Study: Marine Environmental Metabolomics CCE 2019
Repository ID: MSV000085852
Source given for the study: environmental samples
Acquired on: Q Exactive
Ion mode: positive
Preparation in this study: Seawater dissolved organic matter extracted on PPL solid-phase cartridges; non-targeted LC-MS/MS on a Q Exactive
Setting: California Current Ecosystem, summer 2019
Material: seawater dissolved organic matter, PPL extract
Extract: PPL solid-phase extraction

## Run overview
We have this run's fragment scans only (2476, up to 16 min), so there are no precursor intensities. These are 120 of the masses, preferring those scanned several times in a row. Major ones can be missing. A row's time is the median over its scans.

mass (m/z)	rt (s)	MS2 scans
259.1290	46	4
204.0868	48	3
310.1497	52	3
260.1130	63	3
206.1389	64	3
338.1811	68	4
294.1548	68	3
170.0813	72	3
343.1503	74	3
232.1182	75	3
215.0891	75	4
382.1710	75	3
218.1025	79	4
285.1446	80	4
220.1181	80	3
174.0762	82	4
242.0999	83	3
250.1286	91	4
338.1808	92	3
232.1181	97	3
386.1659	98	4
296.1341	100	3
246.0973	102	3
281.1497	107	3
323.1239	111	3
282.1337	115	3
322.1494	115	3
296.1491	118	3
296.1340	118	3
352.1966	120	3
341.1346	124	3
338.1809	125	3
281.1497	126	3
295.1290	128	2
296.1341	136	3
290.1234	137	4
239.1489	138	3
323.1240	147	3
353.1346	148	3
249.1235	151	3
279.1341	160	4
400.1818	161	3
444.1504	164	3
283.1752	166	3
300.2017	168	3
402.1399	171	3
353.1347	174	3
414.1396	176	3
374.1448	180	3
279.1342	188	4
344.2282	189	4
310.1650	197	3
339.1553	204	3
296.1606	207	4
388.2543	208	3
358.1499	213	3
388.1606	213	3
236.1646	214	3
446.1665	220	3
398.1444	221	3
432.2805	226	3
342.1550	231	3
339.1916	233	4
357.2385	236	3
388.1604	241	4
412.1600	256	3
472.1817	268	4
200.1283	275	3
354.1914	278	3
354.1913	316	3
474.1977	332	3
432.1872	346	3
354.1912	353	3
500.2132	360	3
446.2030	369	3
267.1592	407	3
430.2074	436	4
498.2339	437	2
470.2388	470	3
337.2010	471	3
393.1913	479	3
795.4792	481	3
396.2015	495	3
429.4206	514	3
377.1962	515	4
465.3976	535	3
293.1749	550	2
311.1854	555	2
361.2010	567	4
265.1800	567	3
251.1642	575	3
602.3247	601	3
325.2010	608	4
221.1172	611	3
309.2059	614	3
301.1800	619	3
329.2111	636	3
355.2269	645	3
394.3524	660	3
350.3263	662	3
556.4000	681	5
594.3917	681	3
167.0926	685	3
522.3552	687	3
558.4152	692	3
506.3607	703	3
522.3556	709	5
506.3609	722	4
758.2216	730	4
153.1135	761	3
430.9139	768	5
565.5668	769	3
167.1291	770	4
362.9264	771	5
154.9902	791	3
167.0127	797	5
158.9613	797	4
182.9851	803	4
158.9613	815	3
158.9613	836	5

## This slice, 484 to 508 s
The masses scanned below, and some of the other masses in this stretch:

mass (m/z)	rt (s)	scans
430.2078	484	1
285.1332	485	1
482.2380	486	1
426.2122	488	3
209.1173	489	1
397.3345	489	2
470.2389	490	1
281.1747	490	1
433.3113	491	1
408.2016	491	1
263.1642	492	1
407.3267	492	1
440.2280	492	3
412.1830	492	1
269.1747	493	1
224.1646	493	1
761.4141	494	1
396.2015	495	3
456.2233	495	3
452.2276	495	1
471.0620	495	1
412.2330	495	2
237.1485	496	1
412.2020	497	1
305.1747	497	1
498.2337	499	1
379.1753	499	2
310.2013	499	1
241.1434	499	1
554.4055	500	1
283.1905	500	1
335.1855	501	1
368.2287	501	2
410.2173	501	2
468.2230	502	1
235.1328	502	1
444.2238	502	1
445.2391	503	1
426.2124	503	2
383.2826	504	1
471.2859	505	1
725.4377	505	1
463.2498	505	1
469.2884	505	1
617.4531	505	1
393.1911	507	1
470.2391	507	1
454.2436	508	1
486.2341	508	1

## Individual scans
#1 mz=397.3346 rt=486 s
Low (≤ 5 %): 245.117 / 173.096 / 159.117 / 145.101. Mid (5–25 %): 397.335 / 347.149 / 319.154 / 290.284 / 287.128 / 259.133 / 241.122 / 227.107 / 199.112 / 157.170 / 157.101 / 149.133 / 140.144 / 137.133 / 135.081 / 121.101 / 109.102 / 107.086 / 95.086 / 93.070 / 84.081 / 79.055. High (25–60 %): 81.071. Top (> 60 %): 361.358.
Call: Losses from the precursor: HCl to 361.358. By mass alone: 157.170 C9H21N2+, 157.101 C12H13+, 149.133 C11H17+, 140.144 C9H18N+, 137.133 C10H17+, 135.081 C9H11O+, 121.101 C9H13+, 109.102 C8H13+, 107.086 C8H11+, 95.086 C7H11+, 93.070 C7H9+, 84.081 C5H10N+, 81.071 C6H9+. No confident formula. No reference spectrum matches.

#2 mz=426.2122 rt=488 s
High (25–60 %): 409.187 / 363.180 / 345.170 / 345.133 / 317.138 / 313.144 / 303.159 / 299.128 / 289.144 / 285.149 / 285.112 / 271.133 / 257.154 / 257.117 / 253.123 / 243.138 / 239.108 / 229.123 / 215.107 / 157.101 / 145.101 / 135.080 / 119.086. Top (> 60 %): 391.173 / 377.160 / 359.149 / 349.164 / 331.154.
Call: Ion C21H32NO8+, likely [M+NH4]+ of C21H28O8; structure open.
Peaks: 119.086 C9H11+; 135.080 C9H11O+; 157.101 C12H13+; 215.107 C14H15O2+; 229.123 C15H17O2+; 243.138 C16H19O2+; 257.154 C17H21O2+; 285.149 C18H21O3+; 289.144 C17H21O4+; 299.128 C18H19O4+; 303.159 C18H23O4+; 313.144 C19H21O4+; 317.138 C18H21O5+; 331.154 C19H23O5+; 345.170 C20H25O5+; 359.149 C20H23O6+; 363.180 C20H27O6+ (loss of CH5NO2); 377.160 C20H25O7+; 409.187 C21H29O8+ (loss of NH3)

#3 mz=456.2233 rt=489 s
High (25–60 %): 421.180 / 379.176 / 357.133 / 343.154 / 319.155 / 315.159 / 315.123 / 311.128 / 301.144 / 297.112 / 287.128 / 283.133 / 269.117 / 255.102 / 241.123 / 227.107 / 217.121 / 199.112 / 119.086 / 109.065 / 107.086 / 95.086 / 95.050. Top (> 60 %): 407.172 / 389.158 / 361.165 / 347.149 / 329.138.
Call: The ion is C22H34NO9+.
Peaks: 95.050 C6H7O+; 95.086 C7H11+; 107.086 C8H11+; 109.065 C7H9O+; 119.086 C9H11+; 199.112 C14H15O+; 227.107 C15H15O2+; 241.123 C16H17O2+; 311.128 C19H19O4+; 315.159 C19H23O4+; 319.155 C18H23O5+; 329.138 C19H21O5+; 343.154 C20H23O5+; 347.149 C19H23O6+; 361.165 C20H25O6+; 379.176 C20H27O7+ (loss of C2H7NO2); 407.172 C21H27O8+

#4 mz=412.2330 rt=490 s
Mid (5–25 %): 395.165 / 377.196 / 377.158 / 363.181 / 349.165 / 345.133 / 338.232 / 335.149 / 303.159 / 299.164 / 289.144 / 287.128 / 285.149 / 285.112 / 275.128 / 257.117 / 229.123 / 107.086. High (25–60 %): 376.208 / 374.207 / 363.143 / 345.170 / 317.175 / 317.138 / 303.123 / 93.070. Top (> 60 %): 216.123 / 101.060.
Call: The ion is C21H34NO7+.
Peaks: 93.070 C7H9+; 101.060 C5H9O2+; 107.086 C8H11+; 216.123 C10H18NO4+; 285.149 C18H21O3+; 299.164 C19H23O3+; 303.159 C18H23O4+; 317.175 C19H25O4+; 335.149 C18H23O6+; 345.170 C20H25O5+; 349.165 C19H25O6+; 363.181 C20H27O6+; 377.196 C21H29O6+ (loss of H2O + NH3)

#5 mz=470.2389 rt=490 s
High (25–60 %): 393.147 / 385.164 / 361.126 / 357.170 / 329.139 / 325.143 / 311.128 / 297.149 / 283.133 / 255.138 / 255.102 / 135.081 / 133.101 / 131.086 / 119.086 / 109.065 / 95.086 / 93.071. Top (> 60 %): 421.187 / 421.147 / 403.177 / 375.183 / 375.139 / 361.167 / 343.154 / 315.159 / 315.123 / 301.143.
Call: Ion C23H36NO9+, likely [M+NH4]+ of C23H32O9; structure open.
Peaks: 93.071 C7H9+; 95.086 C7H11+; 109.065 C7H9O+; 119.086 C9H11+; 131.086 C10H11+; 133.101 C10H13+; 135.081 C9H11O+; 255.102 C16H15O3+; 255.138 C17H19O2+; 325.143 C20H21O4+; 343.154 C20H23O5+; 357.170 C21H25O5+; 403.177 C22H27O7+; 421.187 C22H29O8+

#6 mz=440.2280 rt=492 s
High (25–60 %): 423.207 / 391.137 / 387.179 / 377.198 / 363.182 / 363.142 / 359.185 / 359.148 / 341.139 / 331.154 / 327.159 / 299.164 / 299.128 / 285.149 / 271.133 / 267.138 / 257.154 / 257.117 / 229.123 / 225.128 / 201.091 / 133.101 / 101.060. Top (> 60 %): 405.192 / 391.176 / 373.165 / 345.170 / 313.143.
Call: Ion C22H34NO8+, likely [M+NH4]+ of C22H30O8; structure open.
Peaks: 101.060 C5H9O2+; 133.101 C10H13+; 201.091 C13H13O2+; 225.128 C16H17O+; 229.123 C15H17O2+; 257.154 C17H21O2+; 299.164 C19H23O3+; 313.143 C19H21O4+; 331.154 C19H23O5+; 341.139 C20H21O5+; 345.170 C20H25O5+; 359.185 C21H27O5+; 363.182 C20H27O6+ (loss of C2H7NO2); 373.165 C21H25O6+; 377.198 C21H29O6+ (loss of CH5NO2); 391.176 C21H27O7+; 405.192 C22H29O7+ (loss of H2O + NH3)

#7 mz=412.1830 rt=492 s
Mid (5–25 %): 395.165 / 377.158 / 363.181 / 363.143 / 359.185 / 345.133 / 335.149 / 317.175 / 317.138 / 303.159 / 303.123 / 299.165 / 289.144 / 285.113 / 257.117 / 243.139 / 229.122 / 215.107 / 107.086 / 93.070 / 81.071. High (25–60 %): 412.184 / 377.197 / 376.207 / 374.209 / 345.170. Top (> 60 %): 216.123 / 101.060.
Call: Losses from the precursor: HCl to 376.207. By mass alone: 107.086 C8H11+, 101.060 C5H9O2+, 93.070 C7H9+, 81.071 C6H9+. No confident formula. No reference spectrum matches.

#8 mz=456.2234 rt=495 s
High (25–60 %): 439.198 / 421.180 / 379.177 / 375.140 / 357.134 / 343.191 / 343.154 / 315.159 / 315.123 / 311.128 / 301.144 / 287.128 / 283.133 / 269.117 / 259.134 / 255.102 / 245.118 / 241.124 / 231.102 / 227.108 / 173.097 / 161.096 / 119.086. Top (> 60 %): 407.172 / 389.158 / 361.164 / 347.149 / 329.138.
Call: Ion C22H34NO9+, likely [M+NH4]+ of C22H30O9; structure open.
Peaks: 119.086 C9H11+; 161.096 C11H13O+; 173.097 C12H13O+; 227.108 C15H15O2+; 231.102 C14H15O3+; 241.124 C16H17O2+; 245.118 C15H17O3+; 259.134 C16H19O3+; 311.128 C19H19O4+; 315.159 C19H23O4+; 343.154 C20H23O5+; 343.191 C21H27O4+; 347.149 C19H23O6+; 357.134 C20H21O6+; 379.177 C20H27O7+ (loss of C2H7NO2); 407.172 C21H27O8+; 439.198 C22H31O9+ (loss of NH3)

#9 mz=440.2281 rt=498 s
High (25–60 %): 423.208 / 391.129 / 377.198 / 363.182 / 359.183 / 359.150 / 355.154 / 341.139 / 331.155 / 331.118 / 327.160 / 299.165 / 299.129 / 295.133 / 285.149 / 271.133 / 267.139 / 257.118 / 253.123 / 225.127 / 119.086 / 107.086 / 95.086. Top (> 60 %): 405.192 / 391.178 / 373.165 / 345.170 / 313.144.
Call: Ion C22H34NO8+, likely [M+NH4]+ of C22H30O8; structure open.
Peaks: 95.086 C7H11+; 107.086 C8H11+; 119.086 C9H11+; 225.127 C16H17O+; 295.133 C19H19O3+; 299.165 C19H23O3+; 313.144 C19H21O4+; 327.160 C20H23O4+; 331.155 C19H23O5+; 341.139 C20H21O5+; 345.170 C20H25O5+; 355.154 C21H23O5+; 359.150 C20H23O6+; 363.182 C20H27O6+ (loss of C2H7NO2); 373.165 C21H25O6+; 405.192 C22H29O7+ (loss of H2O + NH3)

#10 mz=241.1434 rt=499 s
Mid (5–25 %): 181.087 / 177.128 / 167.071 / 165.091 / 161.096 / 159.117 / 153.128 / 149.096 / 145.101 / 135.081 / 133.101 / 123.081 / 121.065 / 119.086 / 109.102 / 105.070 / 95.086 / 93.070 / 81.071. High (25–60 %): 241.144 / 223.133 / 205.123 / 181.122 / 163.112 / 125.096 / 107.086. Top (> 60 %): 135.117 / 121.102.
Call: Ion C13H21O4+, likely [M+H]+ of C13H20O4; structure open.
Peaks: 81.071 C6H9+; 93.070 C7H9+; 95.086 C7H11+; 105.070 C8H9+; 107.086 C8H11+; 109.102 C8H13+; 119.086 C9H11+; 121.065 C8H9O+; 121.102 C9H13+; 123.081 C8H11O+; 125.096 C8H13O+; 133.101 C10H13+; 135.081 C9H11O+; 135.117 C10H15+; 149.096 C10H13O+ (loss of C3H8O3); 153.128 C10H17O+ (loss of C3H4O3); 159.117 C12H15+; 161.096 C11H13O+; 163.112 C11H15O+ (loss of C2H6O3); 165.091 C10H13O2+ (loss of C3H8O2); 167.071 C9H11O3+ (loss of C4H10O); 177.128 C12H17O+ (loss of CH2O2 + H2O); 181.087 C10H13O3+ (loss of C3H8O); 181.122 C11H17O2+ (loss of C2H4O2); 205.123 C13H17O2+ (loss of 2 H2O); 223.133 C13H19O3+ (loss of H2O); 241.144 C13H21O4+ (precursor)

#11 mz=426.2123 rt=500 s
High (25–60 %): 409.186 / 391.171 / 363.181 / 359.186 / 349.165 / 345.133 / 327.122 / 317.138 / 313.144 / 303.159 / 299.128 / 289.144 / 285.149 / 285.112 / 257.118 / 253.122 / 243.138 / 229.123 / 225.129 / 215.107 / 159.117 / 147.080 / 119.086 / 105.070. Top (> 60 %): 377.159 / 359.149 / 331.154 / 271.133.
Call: Ion C21H32NO8+, likely [M+NH4]+ of C21H28O8; structure open.
Peaks: 105.070 C8H9+; 119.086 C9H11+; 147.080 C10H11O+; 159.117 C12H15+; 215.107 C14H15O2+; 225.129 C16H17O+; 229.123 C15H17O2+; 243.138 C16H19O2+; 285.149 C18H21O3+; 289.144 C17H21O4+; 299.128 C18H19O4+; 303.159 C18H23O4+; 313.144 C19H21O4+; 317.138 C18H21O5+; 331.154 C19H23O5+; 345.133 C19H21O6+; 349.165 C19H25O6+ (loss of C2H7NO2); 363.181 C20H27O6+ (loss of CH5NO2); 377.159 C20H25O7+; 409.186 C21H29O8+ (loss of NH3)

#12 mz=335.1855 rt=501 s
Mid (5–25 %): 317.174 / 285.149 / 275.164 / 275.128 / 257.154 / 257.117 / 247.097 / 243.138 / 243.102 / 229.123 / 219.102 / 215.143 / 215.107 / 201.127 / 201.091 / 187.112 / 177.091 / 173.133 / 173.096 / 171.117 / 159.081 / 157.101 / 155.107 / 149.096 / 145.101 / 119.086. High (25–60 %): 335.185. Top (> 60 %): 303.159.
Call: The ion is C19H27O5+.
Peaks: 119.086 C9H11+; 149.096 C10H13O+; 155.107 C9H15O2+; 157.101 C12H13+; 159.081 C11H11O+; 171.117 C13H15+; 173.096 C12H13O+; 173.133 C13H17+; 177.091 C11H13O2+; 187.112 C13H15O+; 201.091 C13H13O2+; 201.127 C14H17O+; 215.107 C14H15O2+; 215.143 C15H19O+; 219.102 C13H15O3+; 229.123 C15H17O2+; 243.138 C16H19O2+ (loss of C3H8O3); 247.097 C14H15O4+ (loss of C5H12O); 257.117 C16H17O3+; 257.154 C17H21O2+ (loss of C2H6O3); 275.128 C16H19O4+ (loss of C3H8O); 275.164 C17H23O3+ (loss of C2H4O2); 285.149 C18H21O3+; 303.159 C18H23O4+ (loss of CH4O); 335.185 C19H27O5+ (precursor)

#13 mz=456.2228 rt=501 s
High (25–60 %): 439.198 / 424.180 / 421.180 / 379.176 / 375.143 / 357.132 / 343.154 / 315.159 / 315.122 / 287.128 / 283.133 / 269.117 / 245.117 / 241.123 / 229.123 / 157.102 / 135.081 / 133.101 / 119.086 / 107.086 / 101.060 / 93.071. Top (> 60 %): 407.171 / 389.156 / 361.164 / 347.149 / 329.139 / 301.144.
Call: The ion is C22H34NO9+.
Peaks: 93.071 C7H9+; 101.060 C5H9O2+; 107.086 C8H11+; 119.086 C9H11+; 133.101 C10H13+; 135.081 C9H11O+; 157.102 C12H13+; 229.123 C15H17O2+; 241.123 C16H17O2+; 245.117 C15H17O3+; 315.159 C19H23O4+; 329.139 C19H21O5+; 343.154 C20H23O5+; 347.149 C19H23O6+; 379.176 C20H27O7+ (loss of C2H7NO2); 407.171 C21H27O8+; 439.198 C22H31O9+ (loss of NH3)

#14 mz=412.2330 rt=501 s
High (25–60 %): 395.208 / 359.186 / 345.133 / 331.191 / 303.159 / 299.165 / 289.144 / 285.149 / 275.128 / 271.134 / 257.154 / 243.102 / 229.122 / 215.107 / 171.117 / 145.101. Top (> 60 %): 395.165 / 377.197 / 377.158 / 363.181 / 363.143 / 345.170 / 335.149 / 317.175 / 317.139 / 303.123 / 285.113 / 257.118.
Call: The ion is C21H34NO7+.
Peaks: 171.117 C13H15+; 215.107 C14H15O2+; 285.149 C18H21O3+; 299.165 C19H23O3+; 303.159 C18H23O4+; 317.139 C18H21O5+; 317.175 C19H25O4+; 331.191 C20H27O4+; 335.149 C18H23O6+; 345.170 C20H25O5+; 359.186 C21H27O5+ (loss of 2 H2O + NH3); 363.181 C20H27O6+; 377.197 C21H29O6+ (loss of H2O + NH3); 395.208 C21H31O7+ (loss of NH3)

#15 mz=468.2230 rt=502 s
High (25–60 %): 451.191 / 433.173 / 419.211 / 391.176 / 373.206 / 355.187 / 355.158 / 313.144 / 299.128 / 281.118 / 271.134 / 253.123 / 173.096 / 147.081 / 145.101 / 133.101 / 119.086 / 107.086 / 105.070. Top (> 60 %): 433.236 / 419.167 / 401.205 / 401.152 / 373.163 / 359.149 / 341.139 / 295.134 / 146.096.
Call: The ion is C23H34NO9+.
Peaks: 105.070 C8H9+; 107.086 C8H11+; 119.086 C9H11+; 133.101 C10H13+; 147.081 C10H11O+; 173.096 C12H13O+; 253.123 C17H17O2+; 271.134 C17H19O3+; 341.139 C20H21O5+; 359.149 C20H23O6+; 391.176 C21H27O7+ (loss of C2H7NO2); 401.205 C19H31NO8+•

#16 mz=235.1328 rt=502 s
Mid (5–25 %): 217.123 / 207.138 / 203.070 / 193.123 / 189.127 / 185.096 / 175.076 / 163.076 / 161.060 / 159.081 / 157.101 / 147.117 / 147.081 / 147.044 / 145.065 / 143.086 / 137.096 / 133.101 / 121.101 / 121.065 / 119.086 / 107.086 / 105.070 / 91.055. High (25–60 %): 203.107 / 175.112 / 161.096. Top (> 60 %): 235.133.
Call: The ion is C14H19O3+.
Peaks: 91.055 C7H7+; 105.070 C8H9+; 107.086 C8H11+; 119.086 C9H11+; 121.065 C8H9O+; 121.101 C9H13+; 133.101 C10H13+; 137.096 C9H13O+ (loss of C5H6O2); 143.086 C11H11+ (loss of C3H8O3); 145.065 C10H9O+ (loss of C4H10O2); 147.044 C9H7O2+ (loss of C5H12O); 147.081 C10H11O+ (loss of C4H8O2); 147.117 C11H15+ (loss of C3H4O3); 157.101 C12H13+ (loss of C2H6O3); 159.081 C11H11O+ (loss of C3H8O2); 161.060 C10H9O2+ (loss of C4H10O); 161.096 C11H13O+ (loss of C3H6O2); 163.076 C10H11O2+ (loss of C4H8O); 175.076 C11H11O2+ (loss of C3H8O); 175.112 C12H15O+ (loss of C2H4O2); 185.096 C13H13O+; 189.127 C13H17O+ (loss of CH2O2); 193.123 C12H17O2+ (loss of C2H2O); 203.107 C13H15O2+ (loss of CH4O); 207.138 C13H19O2+ (loss of CO); 217.123 C14H17O2+ (loss of H2O); 235.133 C14H19O3+ (precursor)

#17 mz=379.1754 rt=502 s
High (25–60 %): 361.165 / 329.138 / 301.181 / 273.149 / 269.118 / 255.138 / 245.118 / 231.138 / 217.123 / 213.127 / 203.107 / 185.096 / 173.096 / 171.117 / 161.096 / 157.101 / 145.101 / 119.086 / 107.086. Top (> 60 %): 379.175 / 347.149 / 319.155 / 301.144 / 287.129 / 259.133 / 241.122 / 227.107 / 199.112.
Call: Ion C20H27O7+, likely [M+H]+ of C20H26O7; structure open.
Peaks: 107.086 C8H11+; 119.086 C9H11+; 157.101 C12H13+; 161.096 C11H13O+; 171.117 C13H15+; 173.096 C12H13O+; 185.096 C13H13O+; 199.112 C14H15O+; 203.107 C13H15O2+; 213.127 C15H17O+; 217.123 C14H17O2+; 227.107 C15H15O2+; 231.138 C15H19O2+; 245.118 C15H17O3+; 255.138 C17H19O2+; 259.133 C16H19O3+; 269.118 C17H17O3+; 273.149 C17H21O3+; 287.129 C17H19O4+ (loss of C3H8O3); 301.144 C18H21O4+ (loss of C2H6O3); 301.181 C19H25O3+ (loss of CH2O4); 319.155 C18H23O5+ (loss of C2H4O2); 329.138 C19H21O5+; 347.149 C19H23O6+ (loss of CH4O); 361.165 C20H25O6+ (loss of H2O); 379.175 C20H27O7+ (precursor)

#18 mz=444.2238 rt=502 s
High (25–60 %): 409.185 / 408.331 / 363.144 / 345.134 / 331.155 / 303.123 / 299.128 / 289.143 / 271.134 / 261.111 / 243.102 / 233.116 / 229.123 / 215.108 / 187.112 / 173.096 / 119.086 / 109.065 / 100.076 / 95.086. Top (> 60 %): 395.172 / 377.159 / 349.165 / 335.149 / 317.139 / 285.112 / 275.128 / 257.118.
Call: The ion is C21H34NO9+.
Peaks: 95.086 C7H11+; 109.065 C7H9O+; 119.086 C9H11+; 173.096 C12H13O+; 187.112 C13H15O+; 215.108 C14H15O2+; 229.123 C15H17O2+; 243.102 C15H15O3+; 299.128 C18H19O4+; 317.139 C18H21O5+; 331.155 C19H23O5+; 335.149 C18H23O6+; 345.134 C19H21O6+; 349.165 C19H25O6+; 363.144 C19H23O7+; 377.159 C20H25O7+; 395.172 C20H27O8+

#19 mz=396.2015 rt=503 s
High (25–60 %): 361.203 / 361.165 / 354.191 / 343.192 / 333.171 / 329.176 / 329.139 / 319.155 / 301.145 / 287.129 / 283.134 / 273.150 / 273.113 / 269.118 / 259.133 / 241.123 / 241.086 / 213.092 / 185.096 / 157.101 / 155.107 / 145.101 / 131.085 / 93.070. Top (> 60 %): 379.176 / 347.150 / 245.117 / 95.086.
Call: The ion is C20H30NO7+.
Peaks: 93.070 C7H9+; 95.086 C7H11+; 131.085 C10H11+; 155.107 C9H15O2+; 157.101 C12H13+; 185.096 C13H13O+; 213.092 C14H13O2+; 245.117 C15H17O3+; 259.133 C16H19O3+; 269.118 C17H17O3+; 273.150 C17H21O3+; 283.134 C18H19O3+; 287.129 C17H19O4+; 301.145 C18H21O4+; 319.155 C18H23O5+ (loss of C2H7NO2); 329.139 C19H21O5+; 333.171 C19H25O5+ (loss of CH5NO2); 347.150 C19H23O6+; 354.191 C18H28NO6+ (loss of C2H2O); 361.165 C20H25O6+ (loss of H2O + NH3); 379.176 C20H27O7+ (loss of NH3)

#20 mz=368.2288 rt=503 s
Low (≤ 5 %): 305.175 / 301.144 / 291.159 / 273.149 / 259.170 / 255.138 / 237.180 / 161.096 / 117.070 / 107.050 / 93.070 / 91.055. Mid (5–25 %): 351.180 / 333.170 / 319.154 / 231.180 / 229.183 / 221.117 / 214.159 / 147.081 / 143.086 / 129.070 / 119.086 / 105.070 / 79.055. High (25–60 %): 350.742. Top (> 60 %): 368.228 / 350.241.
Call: By mass alone: 143.086 C11H11+, 129.070 C10H9+, 119.086 C9H11+, 105.070 C8H9+, 79.055 C6H7+. No confident formula. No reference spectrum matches.

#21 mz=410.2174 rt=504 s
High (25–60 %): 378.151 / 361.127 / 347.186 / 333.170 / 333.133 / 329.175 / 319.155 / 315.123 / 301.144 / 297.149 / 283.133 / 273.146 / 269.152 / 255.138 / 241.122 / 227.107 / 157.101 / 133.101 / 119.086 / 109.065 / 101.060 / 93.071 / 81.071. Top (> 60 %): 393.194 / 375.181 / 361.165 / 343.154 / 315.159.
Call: Ion C21H32NO7+, likely [M+NH4]+ of C21H28O7; structure open.
Peaks: 81.071 C6H9+; 93.071 C7H9+; 101.060 C5H9O2+; 109.065 C7H9O+; 119.086 C9H11+; 133.101 C10H13+; 157.101 C12H13+; 283.133 C18H19O3+; 297.149 C19H21O3+; 301.144 C18H21O4+; 315.123 C18H19O5+; 315.159 C19H23O4+; 319.155 C18H23O5+ (loss of C3H9NO2); 329.175 C20H25O4+; 333.170 C19H25O5+ (loss of C2H7NO2); 343.154 C20H23O5+; 347.186 C20H27O5+ (loss of CH5NO2); 361.165 C20H25O6+; 375.181 C21H27O6+ (loss of H2O + NH3)

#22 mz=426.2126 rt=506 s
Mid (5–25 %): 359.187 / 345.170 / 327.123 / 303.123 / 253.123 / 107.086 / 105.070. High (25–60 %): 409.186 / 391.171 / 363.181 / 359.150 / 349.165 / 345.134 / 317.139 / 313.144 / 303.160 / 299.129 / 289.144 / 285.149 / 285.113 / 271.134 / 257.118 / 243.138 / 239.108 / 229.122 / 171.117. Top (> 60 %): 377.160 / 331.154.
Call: Ion C21H32NO8+, likely [M+NH4]+ of C21H28O8; structure open.
Peaks: 105.070 C8H9+; 107.086 C8H11+; 171.117 C13H15+; 229.122 C15H17O2+; 243.138 C16H19O2+; 285.149 C18H21O3+; 289.144 C17H21O4+; 299.129 C18H19O4+; 303.160 C18H23O4+; 313.144 C19H21O4+; 317.139 C18H21O5+; 327.123 C19H19O5+; 331.154 C19H23O5+; 345.134 C19H21O6+; 345.170 C20H25O5+; 349.165 C19H25O6+ (loss of C2H7NO2); 359.150 C20H23O6+; 363.181 C20H27O6+ (loss of CH5NO2); 377.160 C20H25O7+; 409.186 C21H29O8+ (loss of NH3)

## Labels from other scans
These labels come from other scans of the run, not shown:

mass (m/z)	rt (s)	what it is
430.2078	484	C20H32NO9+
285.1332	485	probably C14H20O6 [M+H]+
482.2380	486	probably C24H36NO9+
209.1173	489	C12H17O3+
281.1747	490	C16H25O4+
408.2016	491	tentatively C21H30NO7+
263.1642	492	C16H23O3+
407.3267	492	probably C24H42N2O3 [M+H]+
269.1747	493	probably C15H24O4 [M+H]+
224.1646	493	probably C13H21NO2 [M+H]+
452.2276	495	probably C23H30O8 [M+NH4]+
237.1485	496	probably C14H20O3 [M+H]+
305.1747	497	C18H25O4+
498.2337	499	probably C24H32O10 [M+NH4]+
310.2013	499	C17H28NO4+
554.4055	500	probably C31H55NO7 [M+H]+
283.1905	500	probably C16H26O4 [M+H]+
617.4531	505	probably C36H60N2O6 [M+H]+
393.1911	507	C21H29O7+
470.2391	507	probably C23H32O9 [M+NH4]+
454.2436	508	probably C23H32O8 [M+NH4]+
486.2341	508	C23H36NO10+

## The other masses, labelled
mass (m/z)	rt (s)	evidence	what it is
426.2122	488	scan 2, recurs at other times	probably C21H28O8 [M+NH4]+ (perhaps background, or a peak's tail)
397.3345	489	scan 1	unknown
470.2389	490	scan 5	probably C23H32O9 [M+NH4]+
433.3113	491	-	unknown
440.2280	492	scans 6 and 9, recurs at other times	probably C22H30O8 [M+NH4]+ (perhaps background, or a peak's tail)
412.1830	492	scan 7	unknown
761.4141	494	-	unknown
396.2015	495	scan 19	C20H30NO7+
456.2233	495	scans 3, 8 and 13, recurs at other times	probably C22H30O9 [M+NH4]+ (perhaps background, or a peak's tail)
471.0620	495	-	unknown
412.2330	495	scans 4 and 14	C21H34NO7+
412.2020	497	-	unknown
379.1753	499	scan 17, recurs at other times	probably C20H26O7 [M+H]+ (perhaps background, or a peak's tail)
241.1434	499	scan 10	probably C13H20O4 [M+H]+
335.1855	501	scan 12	C19H27O5+
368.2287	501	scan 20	unknown
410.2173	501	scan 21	probably C21H28O7 [M+NH4]+
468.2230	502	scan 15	C23H34NO9+
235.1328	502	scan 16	C14H19O3+
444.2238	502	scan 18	C21H34NO9+
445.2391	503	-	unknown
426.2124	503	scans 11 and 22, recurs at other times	probably C21H28O8 [M+NH4]+ (perhaps background, or a peak's tail)
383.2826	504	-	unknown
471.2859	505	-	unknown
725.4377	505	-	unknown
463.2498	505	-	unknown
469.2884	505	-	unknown